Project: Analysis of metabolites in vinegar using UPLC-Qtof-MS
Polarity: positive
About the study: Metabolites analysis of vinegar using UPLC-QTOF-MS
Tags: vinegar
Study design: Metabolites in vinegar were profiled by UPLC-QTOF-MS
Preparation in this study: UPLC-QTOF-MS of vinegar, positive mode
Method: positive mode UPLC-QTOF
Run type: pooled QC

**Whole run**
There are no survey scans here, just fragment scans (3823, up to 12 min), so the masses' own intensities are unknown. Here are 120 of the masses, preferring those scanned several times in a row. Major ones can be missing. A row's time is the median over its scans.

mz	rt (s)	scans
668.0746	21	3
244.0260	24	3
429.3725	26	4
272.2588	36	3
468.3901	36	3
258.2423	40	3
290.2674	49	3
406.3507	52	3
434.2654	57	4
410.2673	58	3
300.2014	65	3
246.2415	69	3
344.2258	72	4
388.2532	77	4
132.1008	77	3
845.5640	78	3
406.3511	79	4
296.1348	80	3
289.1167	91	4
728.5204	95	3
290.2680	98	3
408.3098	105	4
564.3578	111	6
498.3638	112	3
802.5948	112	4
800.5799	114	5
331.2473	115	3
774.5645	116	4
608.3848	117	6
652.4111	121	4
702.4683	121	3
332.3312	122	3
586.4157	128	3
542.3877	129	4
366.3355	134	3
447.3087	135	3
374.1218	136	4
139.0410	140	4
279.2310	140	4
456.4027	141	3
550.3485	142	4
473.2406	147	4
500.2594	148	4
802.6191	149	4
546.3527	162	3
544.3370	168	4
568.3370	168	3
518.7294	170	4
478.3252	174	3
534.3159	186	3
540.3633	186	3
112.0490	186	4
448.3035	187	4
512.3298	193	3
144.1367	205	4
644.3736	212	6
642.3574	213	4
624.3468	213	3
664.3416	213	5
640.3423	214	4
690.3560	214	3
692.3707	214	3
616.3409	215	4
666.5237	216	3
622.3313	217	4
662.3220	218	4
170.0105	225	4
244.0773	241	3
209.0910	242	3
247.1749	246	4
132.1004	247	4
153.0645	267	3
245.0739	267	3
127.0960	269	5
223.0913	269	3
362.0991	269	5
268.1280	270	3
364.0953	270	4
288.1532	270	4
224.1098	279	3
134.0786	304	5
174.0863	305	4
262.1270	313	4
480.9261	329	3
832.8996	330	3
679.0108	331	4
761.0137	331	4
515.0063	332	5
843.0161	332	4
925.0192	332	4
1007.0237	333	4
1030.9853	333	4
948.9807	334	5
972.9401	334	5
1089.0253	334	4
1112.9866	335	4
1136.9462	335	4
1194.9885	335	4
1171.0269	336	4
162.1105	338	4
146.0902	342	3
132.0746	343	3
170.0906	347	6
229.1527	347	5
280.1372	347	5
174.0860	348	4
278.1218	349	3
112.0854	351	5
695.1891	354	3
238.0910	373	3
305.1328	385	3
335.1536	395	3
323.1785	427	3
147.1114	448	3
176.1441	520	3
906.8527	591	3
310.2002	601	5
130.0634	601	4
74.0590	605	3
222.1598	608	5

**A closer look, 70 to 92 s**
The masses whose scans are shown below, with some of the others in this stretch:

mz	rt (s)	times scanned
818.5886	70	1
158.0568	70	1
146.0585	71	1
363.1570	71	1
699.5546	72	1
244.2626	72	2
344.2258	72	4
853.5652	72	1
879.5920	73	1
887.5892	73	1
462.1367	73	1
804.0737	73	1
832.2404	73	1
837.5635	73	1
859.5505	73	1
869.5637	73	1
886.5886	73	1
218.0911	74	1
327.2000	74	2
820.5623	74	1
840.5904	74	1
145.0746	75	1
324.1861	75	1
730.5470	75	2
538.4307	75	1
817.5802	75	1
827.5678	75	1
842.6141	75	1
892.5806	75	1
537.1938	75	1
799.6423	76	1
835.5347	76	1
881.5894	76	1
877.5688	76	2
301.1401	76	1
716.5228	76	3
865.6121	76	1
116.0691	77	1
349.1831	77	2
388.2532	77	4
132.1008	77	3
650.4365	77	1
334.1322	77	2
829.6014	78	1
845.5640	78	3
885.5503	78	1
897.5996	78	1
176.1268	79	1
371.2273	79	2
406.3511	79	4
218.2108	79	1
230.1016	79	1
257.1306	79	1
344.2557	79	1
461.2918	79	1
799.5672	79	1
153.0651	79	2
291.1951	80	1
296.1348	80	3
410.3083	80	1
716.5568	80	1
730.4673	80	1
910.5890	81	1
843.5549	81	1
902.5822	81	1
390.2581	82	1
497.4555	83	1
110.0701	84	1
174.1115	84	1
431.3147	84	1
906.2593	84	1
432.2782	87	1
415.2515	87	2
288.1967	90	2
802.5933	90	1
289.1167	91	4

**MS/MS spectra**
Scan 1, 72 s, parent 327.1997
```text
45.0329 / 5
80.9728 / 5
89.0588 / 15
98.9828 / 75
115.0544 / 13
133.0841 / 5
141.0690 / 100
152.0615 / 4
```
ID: [M+H]+ of C14H30O8, probably heptaethylene glycol, OCCOCCOCCOCCOCCOCCOCCO. (p = 0.89). Likely class: Organooxygen compounds. A better scan would help confirm this.
Ranked candidates for C14H30O8 [M+H]+: heptaethylene glycol, OCCOCCOCCOCCOCCOCCOCCO, p=0.89 | not listed, p=0.11
Peak formulas, by exact mass: 141.0690 C11H9+ | 133.0841 C6H13O3+ (*CCOCCOCCO) | 115.0544 C9H7+ | 89.0588 C4H9O2+ (*CCOCCO) | 45.0329 C2H5O+

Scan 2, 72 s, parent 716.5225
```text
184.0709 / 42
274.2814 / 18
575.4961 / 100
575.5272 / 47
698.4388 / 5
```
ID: Tentative composition C39H75NO8P+. (p = 0.81). Likely class: Glycerophospholipids.
Peak formulas, by exact mass: 575.4961 C37H67O4+ | 184.0709 C5H15NO4P+

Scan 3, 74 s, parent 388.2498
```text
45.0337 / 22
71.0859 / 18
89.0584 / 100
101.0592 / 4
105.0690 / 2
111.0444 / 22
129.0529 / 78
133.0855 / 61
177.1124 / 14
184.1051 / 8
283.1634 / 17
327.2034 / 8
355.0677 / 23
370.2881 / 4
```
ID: [M+NH4]+ of C16H34O9, probably Octaethylene glycol, OCCOCCOCCOCCOCCOCCOCCOCCO. (p = 0.86). Likely class: Organooxygen compounds. A better scan would help confirm this.
Ranked candidates for C16H34O9 [M+NH4]+: Octaethylene glycol, OCCOCCOCCOCCOCCOCCOCCOCCO, p=0.86 | not listed, p=0.14
Peak formulas, by exact mass: 177.1124 C8H17O4+ (*CCOCCOCCOCCO) | 133.0855 C6H13O3+ (*CCOCCOCCO) | 129.0529 C6H9O3+ | 111.0444 C6H7O2+ | 101.0592 C5H9O2+ | 89.0584 C4H9O2+ (*CCOCCO) | 71.0859 C5H11+ | 45.0337 C2H5O+

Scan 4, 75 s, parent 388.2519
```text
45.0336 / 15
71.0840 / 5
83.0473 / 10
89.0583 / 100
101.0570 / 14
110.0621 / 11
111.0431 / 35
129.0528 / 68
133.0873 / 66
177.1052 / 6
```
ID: The ion is C16H38NO9+. (p = 0.98). Likely class: Organooxygen compounds. A better scan would help confirm this.
Peak formulas, by exact mass: 129.0528 C6H9O3+ | 111.0431 C6H7O2+ | 89.0583 C4H9O2+ | 83.0473 C5H7O+ | 71.0840 C5H11+ | 45.0336 C2H5O+

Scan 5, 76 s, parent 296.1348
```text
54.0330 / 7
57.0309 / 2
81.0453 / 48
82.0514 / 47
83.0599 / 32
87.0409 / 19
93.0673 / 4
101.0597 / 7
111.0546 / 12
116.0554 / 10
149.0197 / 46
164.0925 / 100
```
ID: Losses from the precursor: C5H8O4 to 164.0925. Small ions: 81.0453 C4H5N2+, 54.0330 C3H4N+. Candidate ion formulas, none certain: C12H18N5O4+, score 0.20.

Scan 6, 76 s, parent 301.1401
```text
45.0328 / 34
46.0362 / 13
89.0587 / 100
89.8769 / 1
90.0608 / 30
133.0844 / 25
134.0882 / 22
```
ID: Small ions: 89.0587 C4H9O2+, 45.0328 C2H5O+. Candidate ion formulas, none certain: C18H21O4+, score 0.54. Top candidate: [M+H]+ of C18H20O4.

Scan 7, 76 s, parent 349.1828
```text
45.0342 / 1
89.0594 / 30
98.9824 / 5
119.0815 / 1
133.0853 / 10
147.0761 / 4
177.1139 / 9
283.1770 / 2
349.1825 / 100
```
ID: Comes out with scan 1, and together they fit one molecule, C14H30O8, as [M+H]+ there and [M+Na]+ here. heptaethylene glycol, OCCOCCOCCOCCOCCOCCOCCO; C14H30O8, [M+Na]+. No standard was run. (p = 0.91). Likely class: Organooxygen compounds. Another ion of the same compound would help confirm this.
Peak formulas, by exact mass: 349.1825 precursor | 133.0853 C6H13O3+ (*CCOCCOCCO) | 89.0594 C4H9O2+ (*CCOCCO)

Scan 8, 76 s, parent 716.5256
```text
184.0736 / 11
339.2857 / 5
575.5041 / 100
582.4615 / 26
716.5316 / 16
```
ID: Tentative composition C39H75NO8P+. A better scan would help confirm this. (p = 0.73).
Peak formulas, by exact mass: 582.4615 C34H65NO4P+ | 575.5041 C37H67O4+ | 339.2857 C21H39O3+

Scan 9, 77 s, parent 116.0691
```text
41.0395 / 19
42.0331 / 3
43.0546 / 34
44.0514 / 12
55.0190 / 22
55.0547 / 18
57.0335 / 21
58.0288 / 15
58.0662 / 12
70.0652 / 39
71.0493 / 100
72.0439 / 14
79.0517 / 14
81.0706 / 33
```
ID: The ion is C5H10NO2+. Possibly formed in the source. (p = 0.99).
Peak formulas, by exact mass: 72.0439 C3H6NO+ (C2H4O lost) | 71.0493 C4H7O+ (CH3NO lost) | 70.0652 C4H8N+ (CH2O2 lost) | 58.0662 C3H8N+ (C2H2O2 lost) | 58.0288 C2H4NO+ (C3H6O lost) | 57.0335 C3H5O+ (C2H5NO lost) | 55.0547 C4H7+ (CH3NO2 lost) | 55.0190 C3H3O+ (C2H7NO lost) | 43.0546 C3H7+ (C2H3NO2 lost) | 41.0395 C3H5+ (C2H5NO2 lost)

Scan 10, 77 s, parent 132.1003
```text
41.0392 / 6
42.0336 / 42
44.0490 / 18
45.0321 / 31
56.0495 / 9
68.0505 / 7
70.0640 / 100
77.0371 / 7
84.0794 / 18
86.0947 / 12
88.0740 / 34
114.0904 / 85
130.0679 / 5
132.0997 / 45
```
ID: C6H13NO2, [M+H]+: 4-(2-Hydroxyethyl)morpholine or an isomer (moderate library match). OCCN1CCOCC1.
Peak formulas, by exact mass: 132.0997 precursor | 114.0904 C6H12NO+ (H2O lost) | 88.0740 C4H10NO+ (C2H4O lost) | 86.0947 C5H12N+ (CH2O2 lost) | 84.0794 C5H10N+ (CH4O2 lost) | 70.0640 C4H8N+ (C2H6O2 lost) | 68.0505 C4H6N+ | 56.0495 C3H6N+ (C3H8O2 lost) | 45.0321 C2H5O+ (C4H9NO lost) | 44.0490 C2H6N+ (C4H8O2 lost) | 42.0336 C2H4N+ (C4H10O2 lost) | 41.0392 C3H5+ (C3H9NO2 lost)

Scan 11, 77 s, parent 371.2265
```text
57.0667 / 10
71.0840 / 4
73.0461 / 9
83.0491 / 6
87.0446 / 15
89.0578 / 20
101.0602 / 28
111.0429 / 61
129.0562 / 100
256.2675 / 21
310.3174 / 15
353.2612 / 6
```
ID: Comes out with scan 3, and the two masses fit one molecule, C16H34O9, as [M+NH4]+ there and [M+H]+ here. So this ion is probably C16H35O9+.

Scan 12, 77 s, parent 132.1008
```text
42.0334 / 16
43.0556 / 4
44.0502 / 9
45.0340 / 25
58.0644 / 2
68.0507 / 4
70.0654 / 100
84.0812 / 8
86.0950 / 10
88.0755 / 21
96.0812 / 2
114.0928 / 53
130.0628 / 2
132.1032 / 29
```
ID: Formula C6H13NO2, ion [M+H]+. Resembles 4-(2-Hydroxyethyl)morpholine (C1CN(CCO)CCO1) but not peak for peak; possibly an isomer.
Peak formulas, by exact mass: 88.0755 C4H10NO+ (C2H4O lost) | 86.0950 C5H12N+ (CH2O2 lost) | 84.0812 C5H10N+ (CH4O2 lost) | 70.0654 C4H8N+ (C2H6O2 lost) | 68.0507 C4H6N+ | 58.0644 C3H8N+ (C3H6O2 lost) | 45.0340 C2H5O+ (C4H9NO lost) | 44.0502 C2H6N+ (C4H8O2 lost) | 42.0334 C2H4N+ (C4H10O2 lost)

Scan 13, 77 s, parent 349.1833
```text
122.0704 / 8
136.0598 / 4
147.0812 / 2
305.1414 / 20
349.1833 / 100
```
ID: Appears at about the same time as scan 1, and together they fit one molecule, C14H30O8, as [M+H]+ there and [M+Na]+ here. So this ion is probably C14H30NaO8+.

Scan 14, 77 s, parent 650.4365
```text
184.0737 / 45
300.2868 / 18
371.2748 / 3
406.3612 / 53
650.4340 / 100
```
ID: Probably PC 25:1;O, C33H64NO9P, as [M+H]+. (p = 0.81).
Peak formulas, by exact mass: 650.4340 precursor | 371.2748 C21H39O5+ | 300.2868 C18H38NO2+

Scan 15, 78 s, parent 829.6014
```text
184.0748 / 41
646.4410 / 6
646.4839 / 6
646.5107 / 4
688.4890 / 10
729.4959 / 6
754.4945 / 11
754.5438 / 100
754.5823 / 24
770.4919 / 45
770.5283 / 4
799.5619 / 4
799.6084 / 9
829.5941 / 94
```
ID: Tentative composition C45H86N2O9P+.
Peak formulas, by exact mass: 829.5941 precursor | 799.5619 C43H80N2O9P+ (C2H6 lost) | 770.5283 C42H77NO9P+ (C3H9N lost) | 729.4959 C40H74O9P+ | 688.4890 C37H71NO8P+ | 646.4410 C34H65NO8P+ | 184.0748 C12H10NO+

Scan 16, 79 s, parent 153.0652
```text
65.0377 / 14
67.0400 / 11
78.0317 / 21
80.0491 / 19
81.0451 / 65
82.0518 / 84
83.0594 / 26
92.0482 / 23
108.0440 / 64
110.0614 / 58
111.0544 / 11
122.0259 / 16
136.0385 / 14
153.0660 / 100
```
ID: [M+H]+ of C7H8N2O2, probably N1-Methyl-2-pyridone-5-carboxamide, Cn1cc(C(N)=O)ccc1=O. (p = 0.80).
Ranked candidates for C7H8N2O2 [M+H]+: N1-Methyl-2-pyridone-5-carboxamide, Cn1cc(C(N)=O)ccc1=O, p=0.80 | not listed, p=0.20
Peak formulas, by exact mass: 153.0660 precursor | 136.0385 C7H6NO2+ (NH3 lost) | 111.0544 C5H7N2O+ (C2H2O lost) | 108.0440 C6H6NO+ (CH3NO lost) | 92.0482 C6H6N+ (CH3NO2 lost) | 83.0594 C4H7N2+ (C3H2O2 lost) | 81.0451 C4H5N2+ (C3H4O2 lost) | 80.0491 C5H6N+ (C2H3NO2 lost) | 78.0317 C5H4N+ (C2H5NO2 lost) | 65.0377 C5H5+ (C2H4N2O2 lost)

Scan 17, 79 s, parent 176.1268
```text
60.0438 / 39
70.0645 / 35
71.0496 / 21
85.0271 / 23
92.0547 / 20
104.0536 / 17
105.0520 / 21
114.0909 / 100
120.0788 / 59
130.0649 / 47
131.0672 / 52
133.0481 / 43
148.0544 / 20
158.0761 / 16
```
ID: Ion C8H18NO3+, likely [M+H]+ of C8H17NO3; structure open.

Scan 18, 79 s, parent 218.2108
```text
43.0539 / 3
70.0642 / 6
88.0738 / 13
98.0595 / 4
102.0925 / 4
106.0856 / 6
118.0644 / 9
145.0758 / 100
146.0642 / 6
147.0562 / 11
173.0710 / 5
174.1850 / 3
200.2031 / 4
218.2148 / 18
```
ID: Ion C12H28NO2+, likely [M+H]+ of C12H27NO2; structure open. Much of the strong signal is not assigned to this ion.

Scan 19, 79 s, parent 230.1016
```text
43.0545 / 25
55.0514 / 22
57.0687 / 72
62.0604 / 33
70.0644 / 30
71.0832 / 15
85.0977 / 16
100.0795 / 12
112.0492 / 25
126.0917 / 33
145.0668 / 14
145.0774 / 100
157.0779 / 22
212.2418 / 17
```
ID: Small ions: 71.0832 C5H11+, 70.0644 C4H8N+, 62.0604 C2H8NO+, 57.0687 C4H9+, 43.0545 C3H7+.

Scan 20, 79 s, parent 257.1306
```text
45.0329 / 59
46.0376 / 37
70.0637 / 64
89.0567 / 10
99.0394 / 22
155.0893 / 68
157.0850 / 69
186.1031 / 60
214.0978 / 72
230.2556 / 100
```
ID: Small ions: 70.0637 C4H8N+, 45.0329 C2H5O+.

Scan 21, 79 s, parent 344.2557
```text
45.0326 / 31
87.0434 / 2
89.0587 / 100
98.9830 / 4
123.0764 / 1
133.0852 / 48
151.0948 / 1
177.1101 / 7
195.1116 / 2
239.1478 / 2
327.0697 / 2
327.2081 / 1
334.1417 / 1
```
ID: Small ions: 89.0587 C4H9O2+, 45.0326 C2H5O+.

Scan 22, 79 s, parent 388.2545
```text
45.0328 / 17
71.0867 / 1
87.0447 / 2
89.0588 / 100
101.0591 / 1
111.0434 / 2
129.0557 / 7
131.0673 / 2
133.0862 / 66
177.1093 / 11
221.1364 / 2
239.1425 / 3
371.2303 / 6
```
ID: Octaethylene glycol, OCCOCCOCCOCCOCCOCCOCCOCCO; C16H34O9, [M+NH4]+. No standard was run. (p = 0.91). Likely class: Organooxygen compounds.
Ranked candidates for C16H34O9 [M+NH4]+: Octaethylene glycol, OCCOCCOCCOCCOCCOCCOCCOCCO, p=0.91 | not listed, p=0.09
Peak formulas, by exact mass: 177.1093 C8H17O4+ (*CCOCCOCCOCCO) | 133.0862 C6H13O3+ (*CCOCCOCCO) | 89.0588 C4H9O2+ (*CCOCCO) | 45.0328 C2H5O+

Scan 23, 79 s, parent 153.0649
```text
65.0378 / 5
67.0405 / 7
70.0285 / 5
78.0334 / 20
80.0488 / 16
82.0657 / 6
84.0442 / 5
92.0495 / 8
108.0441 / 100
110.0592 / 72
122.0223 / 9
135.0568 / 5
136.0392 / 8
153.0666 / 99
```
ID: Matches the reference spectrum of N1-Methyl-2-pyridone-5-carboxamide. Formula C7H8N2O2, ion [M+H]+, structure OC(=N)c1ccc(=O)n(C)c1. (Organoheterocyclic compounds > Pyridines and derivatives).
Peak formulas, by exact mass: 153.0666 precursor | 136.0392 C7H6NO2+ (NH3 lost) | 122.0223 C6H4NO2+ (CH5N lost) | 110.0592 C6H8NO+ (HNCO lost) | 108.0441 C6H6NO+ (CH3NO lost) | 92.0495 C6H6N+ (CH3NO2 lost) | 84.0442 C4H6NO+ (C3H3NO lost) | 82.0657 C5H8N+ (C2HNO2 lost) | 80.0488 C5H6N+ (C2H3NO2 lost) | 78.0334 C5H4N+ (C2H5NO2 lost) | 70.0285 C3H4NO+ (C4H5NO lost) | 65.0378 C5H5+ (C2H4N2O2 lost)

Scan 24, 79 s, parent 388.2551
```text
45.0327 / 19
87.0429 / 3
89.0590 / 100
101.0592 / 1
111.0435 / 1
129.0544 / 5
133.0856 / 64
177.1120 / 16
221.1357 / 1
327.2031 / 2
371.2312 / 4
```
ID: Octaethylene glycol, OCCOCCOCCOCCOCCOCCOCCOCCO; C16H34O9, [M+NH4]+. No standard was run. (p = 0.91). Likely class: Organooxygen compounds.
Ranked candidates for C16H34O9 [M+NH4]+: Octaethylene glycol, OCCOCCOCCOCCOCCOCCOCCOCCO, p=0.91 | not listed, p=0.09
Peak formulas, by exact mass: 177.1120 C8H17O4+ (*CCOCCOCCOCCO) | 133.0856 C6H13O3+ (*CCOCCOCCO) | 129.0544 C6H9O3+ | 89.0590 C4H9O2+ (*CCOCCO) | 45.0327 C2H5O+

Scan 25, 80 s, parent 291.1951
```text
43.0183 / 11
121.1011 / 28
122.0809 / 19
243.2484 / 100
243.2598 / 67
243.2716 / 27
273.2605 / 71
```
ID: Small ions: 121.1011 C9H13+, 43.0183 C2H3O+.

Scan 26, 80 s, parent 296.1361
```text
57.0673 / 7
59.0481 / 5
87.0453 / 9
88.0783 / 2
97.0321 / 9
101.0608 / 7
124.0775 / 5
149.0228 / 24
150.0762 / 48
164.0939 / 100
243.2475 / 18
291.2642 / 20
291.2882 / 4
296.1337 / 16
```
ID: Candidate ion formulas, none certain: C17H18N3O2+, score 0.67. Top candidate: [M+H]+ of C17H17N3O2. If C17H18N3O2+: assigned product ions: 101.0608 C5H9O2+, 87.0453 C4H7O2+, 59.0481 C3H7O+.

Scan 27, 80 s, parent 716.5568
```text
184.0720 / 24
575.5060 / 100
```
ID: Tentative composition C40H79NO7P+.

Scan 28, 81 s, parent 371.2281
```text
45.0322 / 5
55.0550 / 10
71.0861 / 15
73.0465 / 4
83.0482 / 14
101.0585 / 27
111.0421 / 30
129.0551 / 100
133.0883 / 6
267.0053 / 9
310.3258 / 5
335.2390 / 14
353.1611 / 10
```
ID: Appears at about the same time as scan 3, and the two masses fit one molecule, C16H34O9, as [M+NH4]+ there and [M+H]+ here. So this ion is probably C16H35O9+.
Peak formulas, by exact mass: 129.0551 C6H9O3+ | 111.0421 C6H7O2+ | 101.0585 C5H9O2+ | 83.0482 C5H7O+ | 71.0861 C5H11+ | 55.0550 C4H7+ | 45.0322 C2H5O+

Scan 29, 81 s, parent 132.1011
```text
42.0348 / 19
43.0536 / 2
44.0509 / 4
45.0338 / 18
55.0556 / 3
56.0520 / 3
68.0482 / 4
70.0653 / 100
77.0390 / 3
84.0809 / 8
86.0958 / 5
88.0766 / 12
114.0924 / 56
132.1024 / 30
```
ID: C6H13NO2, [M+H]+: 4-(2-Hydroxyethyl)morpholine or an isomer (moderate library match). C(O)CN1CCOCC1.
Peak formulas, by exact mass: 132.1024 precursor | 114.0924 C6H12NO+ (H2O lost) | 88.0766 C4H10NO+ (C2H4O lost) | 86.0958 C5H12N+ (CH2O2 lost) | 84.0809 C5H10N+ (CH4O2 lost) | 70.0653 C4H8N+ (C2H6O2 lost) | 68.0482 C4H6N+ | 45.0338 C2H5O+ (C4H9NO lost) | 44.0509 C2H6N+ (C4H8O2 lost) | 43.0536 C3H7+ (C3H7NO2 lost) | 42.0348 C2H4N+ (C4H10O2 lost)

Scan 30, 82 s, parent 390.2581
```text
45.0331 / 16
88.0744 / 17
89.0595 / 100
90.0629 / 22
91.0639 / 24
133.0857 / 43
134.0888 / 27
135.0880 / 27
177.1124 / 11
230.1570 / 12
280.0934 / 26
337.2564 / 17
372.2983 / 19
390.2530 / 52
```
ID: Tentative composition C16H38NO9+. (p = 0.88) Likely class: Organooxygen compounds. The selected precursor is its M+2 isotope peak.

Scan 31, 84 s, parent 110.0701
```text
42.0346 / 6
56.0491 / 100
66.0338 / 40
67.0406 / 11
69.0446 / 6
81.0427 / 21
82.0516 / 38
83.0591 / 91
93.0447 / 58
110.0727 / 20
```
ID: Ion C5H8N3+, likely [M+H]+ of C5H7N3; structure open. (p = 0.87).
Ranked candidates for C5H7N3 [M+H]+: 2-(1H-imidazol-5-yl)ethenamine, NC=Cc1cnc[nH]1, p=0.06 | 3,4-diaminopyridine, N=c1cc[nH]cc1N, p=0.04 | not listed, p=0.90
Peak formulas, by exact mass: 93.0447 C5H5N2+ (NH3 lost) | 83.0591 C4H7N2+ (HCN lost) | 81.0427 C4H5N2+ (CH3N lost) | 69.0446 C3H5N2+ (C2H3N lost) | 66.0338 C4H4N+ (CH4N2 lost) | 56.0491 C3H6N+ (C2H2N2 lost) | 42.0346 C2H4N+ (C3H4N2 lost)

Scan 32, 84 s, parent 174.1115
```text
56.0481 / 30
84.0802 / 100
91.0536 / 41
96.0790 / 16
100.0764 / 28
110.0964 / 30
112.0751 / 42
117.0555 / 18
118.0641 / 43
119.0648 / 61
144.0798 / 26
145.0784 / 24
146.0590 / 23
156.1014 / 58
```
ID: Ion C8H16NO3+, likely [M+H]+ of C8H15NO3; structure open. (p = 0.92).
Ranked candidates for C8H15NO3 [M+H]+: swainsonine, OC1CN2CCCC(O)C2C1O, p=0.26 | not listed, p=0.74
Peak formulas, by exact mass: 156.1014 C8H14NO2+ (H2O lost) | 117.0555 C5H9O3+ (C3H7N lost) | 112.0751 C6H10NO+ (C2H6O2 lost) | 110.0964 C7H12N+ (CH2O2 + H2O lost) | 100.0764 C5H10NO+ (C3H6O2 lost) | 96.0790 C6H10N+ (C2H6O3 lost) | 91.0536 C7H7+ | 84.0802 C5H10N+ (C3H6O3 lost) | 56.0481 C3H6N+

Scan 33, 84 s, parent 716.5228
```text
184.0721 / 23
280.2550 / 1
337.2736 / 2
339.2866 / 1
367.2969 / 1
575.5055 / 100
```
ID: Losses from the precursor: C2H8NO4P to 575.5055. Candidate ion formulas, none certain: C39H74NO10+, score 0.16.

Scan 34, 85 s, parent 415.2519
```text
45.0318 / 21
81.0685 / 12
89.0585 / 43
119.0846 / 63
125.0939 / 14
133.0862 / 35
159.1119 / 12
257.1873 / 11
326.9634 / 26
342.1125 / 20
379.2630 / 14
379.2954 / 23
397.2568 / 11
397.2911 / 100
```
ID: The ion is C18H39O10+. Another ion of the same compound would help confirm this.

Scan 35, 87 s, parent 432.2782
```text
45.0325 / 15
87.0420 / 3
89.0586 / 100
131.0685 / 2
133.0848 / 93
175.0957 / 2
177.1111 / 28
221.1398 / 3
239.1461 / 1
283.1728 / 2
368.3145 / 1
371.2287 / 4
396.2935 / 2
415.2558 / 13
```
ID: [M+NH4]+ of C18H38O10, probably Nonaethylene glycol, OCCOCCOCCOCCOCCOCCOCCOCCOCCO. (p = 0.88). Likely class: Organooxygen compounds.
Ranked candidates for C18H38O10 [M+NH4]+: Nonaethylene glycol, OCCOCCOCCOCCOCCOCCOCCOCCOCCO, p=0.88 | not listed, p=0.12
Peak formulas, by exact mass: 415.2558 C18H39O10+ (NH3 lost) | 177.1111 C8H17O4+ (*CCOCCOCCOCCO) | 133.0848 C6H13O3+ (*CCOCCOCCO) | 89.0586 C4H9O2+ (*CCOCCO) | 45.0325 C2H5O+

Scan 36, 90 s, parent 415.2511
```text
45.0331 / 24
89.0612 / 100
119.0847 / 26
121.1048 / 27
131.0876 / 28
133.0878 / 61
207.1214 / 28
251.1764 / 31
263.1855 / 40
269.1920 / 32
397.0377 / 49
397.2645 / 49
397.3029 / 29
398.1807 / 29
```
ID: Appears at about the same time as scan 35, and the two masses fit one molecule, C18H38O10, as [M+NH4]+ there and [M+H]+ here. That would make the ion C18H39O10+.

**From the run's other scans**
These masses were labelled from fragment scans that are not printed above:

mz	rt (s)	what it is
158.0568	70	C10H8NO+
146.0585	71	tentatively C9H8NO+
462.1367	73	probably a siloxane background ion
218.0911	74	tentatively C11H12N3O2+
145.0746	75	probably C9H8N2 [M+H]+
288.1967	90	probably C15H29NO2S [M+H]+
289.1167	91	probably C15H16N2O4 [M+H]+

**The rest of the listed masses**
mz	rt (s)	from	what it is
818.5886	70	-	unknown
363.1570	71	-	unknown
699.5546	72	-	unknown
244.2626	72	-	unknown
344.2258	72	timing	probably [M+NH4]+ of the molecule that gives 327.2000 (likely heptaethylene glycol), usually a lab contaminant
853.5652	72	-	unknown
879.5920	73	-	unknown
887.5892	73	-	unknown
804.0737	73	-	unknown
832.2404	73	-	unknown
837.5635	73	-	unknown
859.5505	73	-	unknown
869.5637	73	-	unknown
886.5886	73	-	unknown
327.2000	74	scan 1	likely heptaethylene glycol, C14H30O8 [M+H]+, usually a lab contaminant
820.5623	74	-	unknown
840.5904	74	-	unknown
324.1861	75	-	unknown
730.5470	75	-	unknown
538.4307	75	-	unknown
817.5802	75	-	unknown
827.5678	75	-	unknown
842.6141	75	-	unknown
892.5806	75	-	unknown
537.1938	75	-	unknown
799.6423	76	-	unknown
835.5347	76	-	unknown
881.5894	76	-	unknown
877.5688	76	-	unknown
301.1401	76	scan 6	unknown
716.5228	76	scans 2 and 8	tentatively C39H75NO8P+
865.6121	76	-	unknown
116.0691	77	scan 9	C5H10NO2+
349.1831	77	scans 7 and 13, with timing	probably [M+Na]+ of the molecule that gives 327.2000 (likely heptaethylene glycol), usually a lab contaminant
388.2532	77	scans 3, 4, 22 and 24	likely Octaethylene glycol, C16H34O9 [M+NH4]+, usually a lab contaminant
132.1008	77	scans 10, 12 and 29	tentatively 4-(2-Hydroxyethyl)morpholine or an isomer, C6H13NO2 [M+H]+, usually a lab contaminant
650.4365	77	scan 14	likely PC 25:1;O, C33H64NO9P [M+H]+
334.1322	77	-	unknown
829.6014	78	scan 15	tentatively C45H86N2O9P+
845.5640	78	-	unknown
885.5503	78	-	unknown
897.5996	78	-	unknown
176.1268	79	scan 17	probably C8H17NO3 [M+H]+
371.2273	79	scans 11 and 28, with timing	probably [M+H]+ of the molecule that gives 388.2532 (likely Octaethylene glycol), usually a lab contaminant
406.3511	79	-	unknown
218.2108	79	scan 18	probably C12H27NO2 [M+H]+ (the spectrum may be mixed)
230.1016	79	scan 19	unknown
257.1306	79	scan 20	unknown
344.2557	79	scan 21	unknown
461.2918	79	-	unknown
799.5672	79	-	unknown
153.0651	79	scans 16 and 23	likely N1-Methyl-2-pyridone-5-carboxamide, C7H8N2O2 [M+H]+
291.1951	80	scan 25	unknown
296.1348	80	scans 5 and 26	unknown
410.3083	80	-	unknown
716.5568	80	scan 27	tentatively C40H79NO7P+
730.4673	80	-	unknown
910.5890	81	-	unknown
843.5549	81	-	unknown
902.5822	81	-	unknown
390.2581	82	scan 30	perhaps an isotope peak of C16H38NO9+
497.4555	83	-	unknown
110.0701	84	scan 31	probably C5H7N3 [M+H]+
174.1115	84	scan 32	probably C8H15NO3 [M+H]+
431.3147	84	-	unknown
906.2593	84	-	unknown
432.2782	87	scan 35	likely Nonaethylene glycol, C18H38O10 [M+NH4]+, usually a lab contaminant
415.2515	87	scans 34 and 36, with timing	probably [M+H]+ of the molecule that gives 432.2782 (likely Nonaethylene glycol), usually a lab contaminant
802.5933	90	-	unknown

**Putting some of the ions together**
- At 74 s, 3 masses probably come from one molecule, likely heptaethylene glycol (C14H30O8), usually a lab contaminant: 327.2000 [M+H]+, 349.1831 [M+Na]+ and 344.2258 [M+NH4]+.
- At 77 s, 2 masses probably come from one molecule, likely Octaethylene glycol (C16H34O9), usually a lab contaminant: 388.2532 [M+NH4]+ and 371.2273 [M+H]+.
- At 87 s, 2 masses probably come from one molecule, likely Nonaethylene glycol (C18H38O10), usually a lab contaminant: 432.2782 [M+NH4]+ and 415.2515 [M+H]+.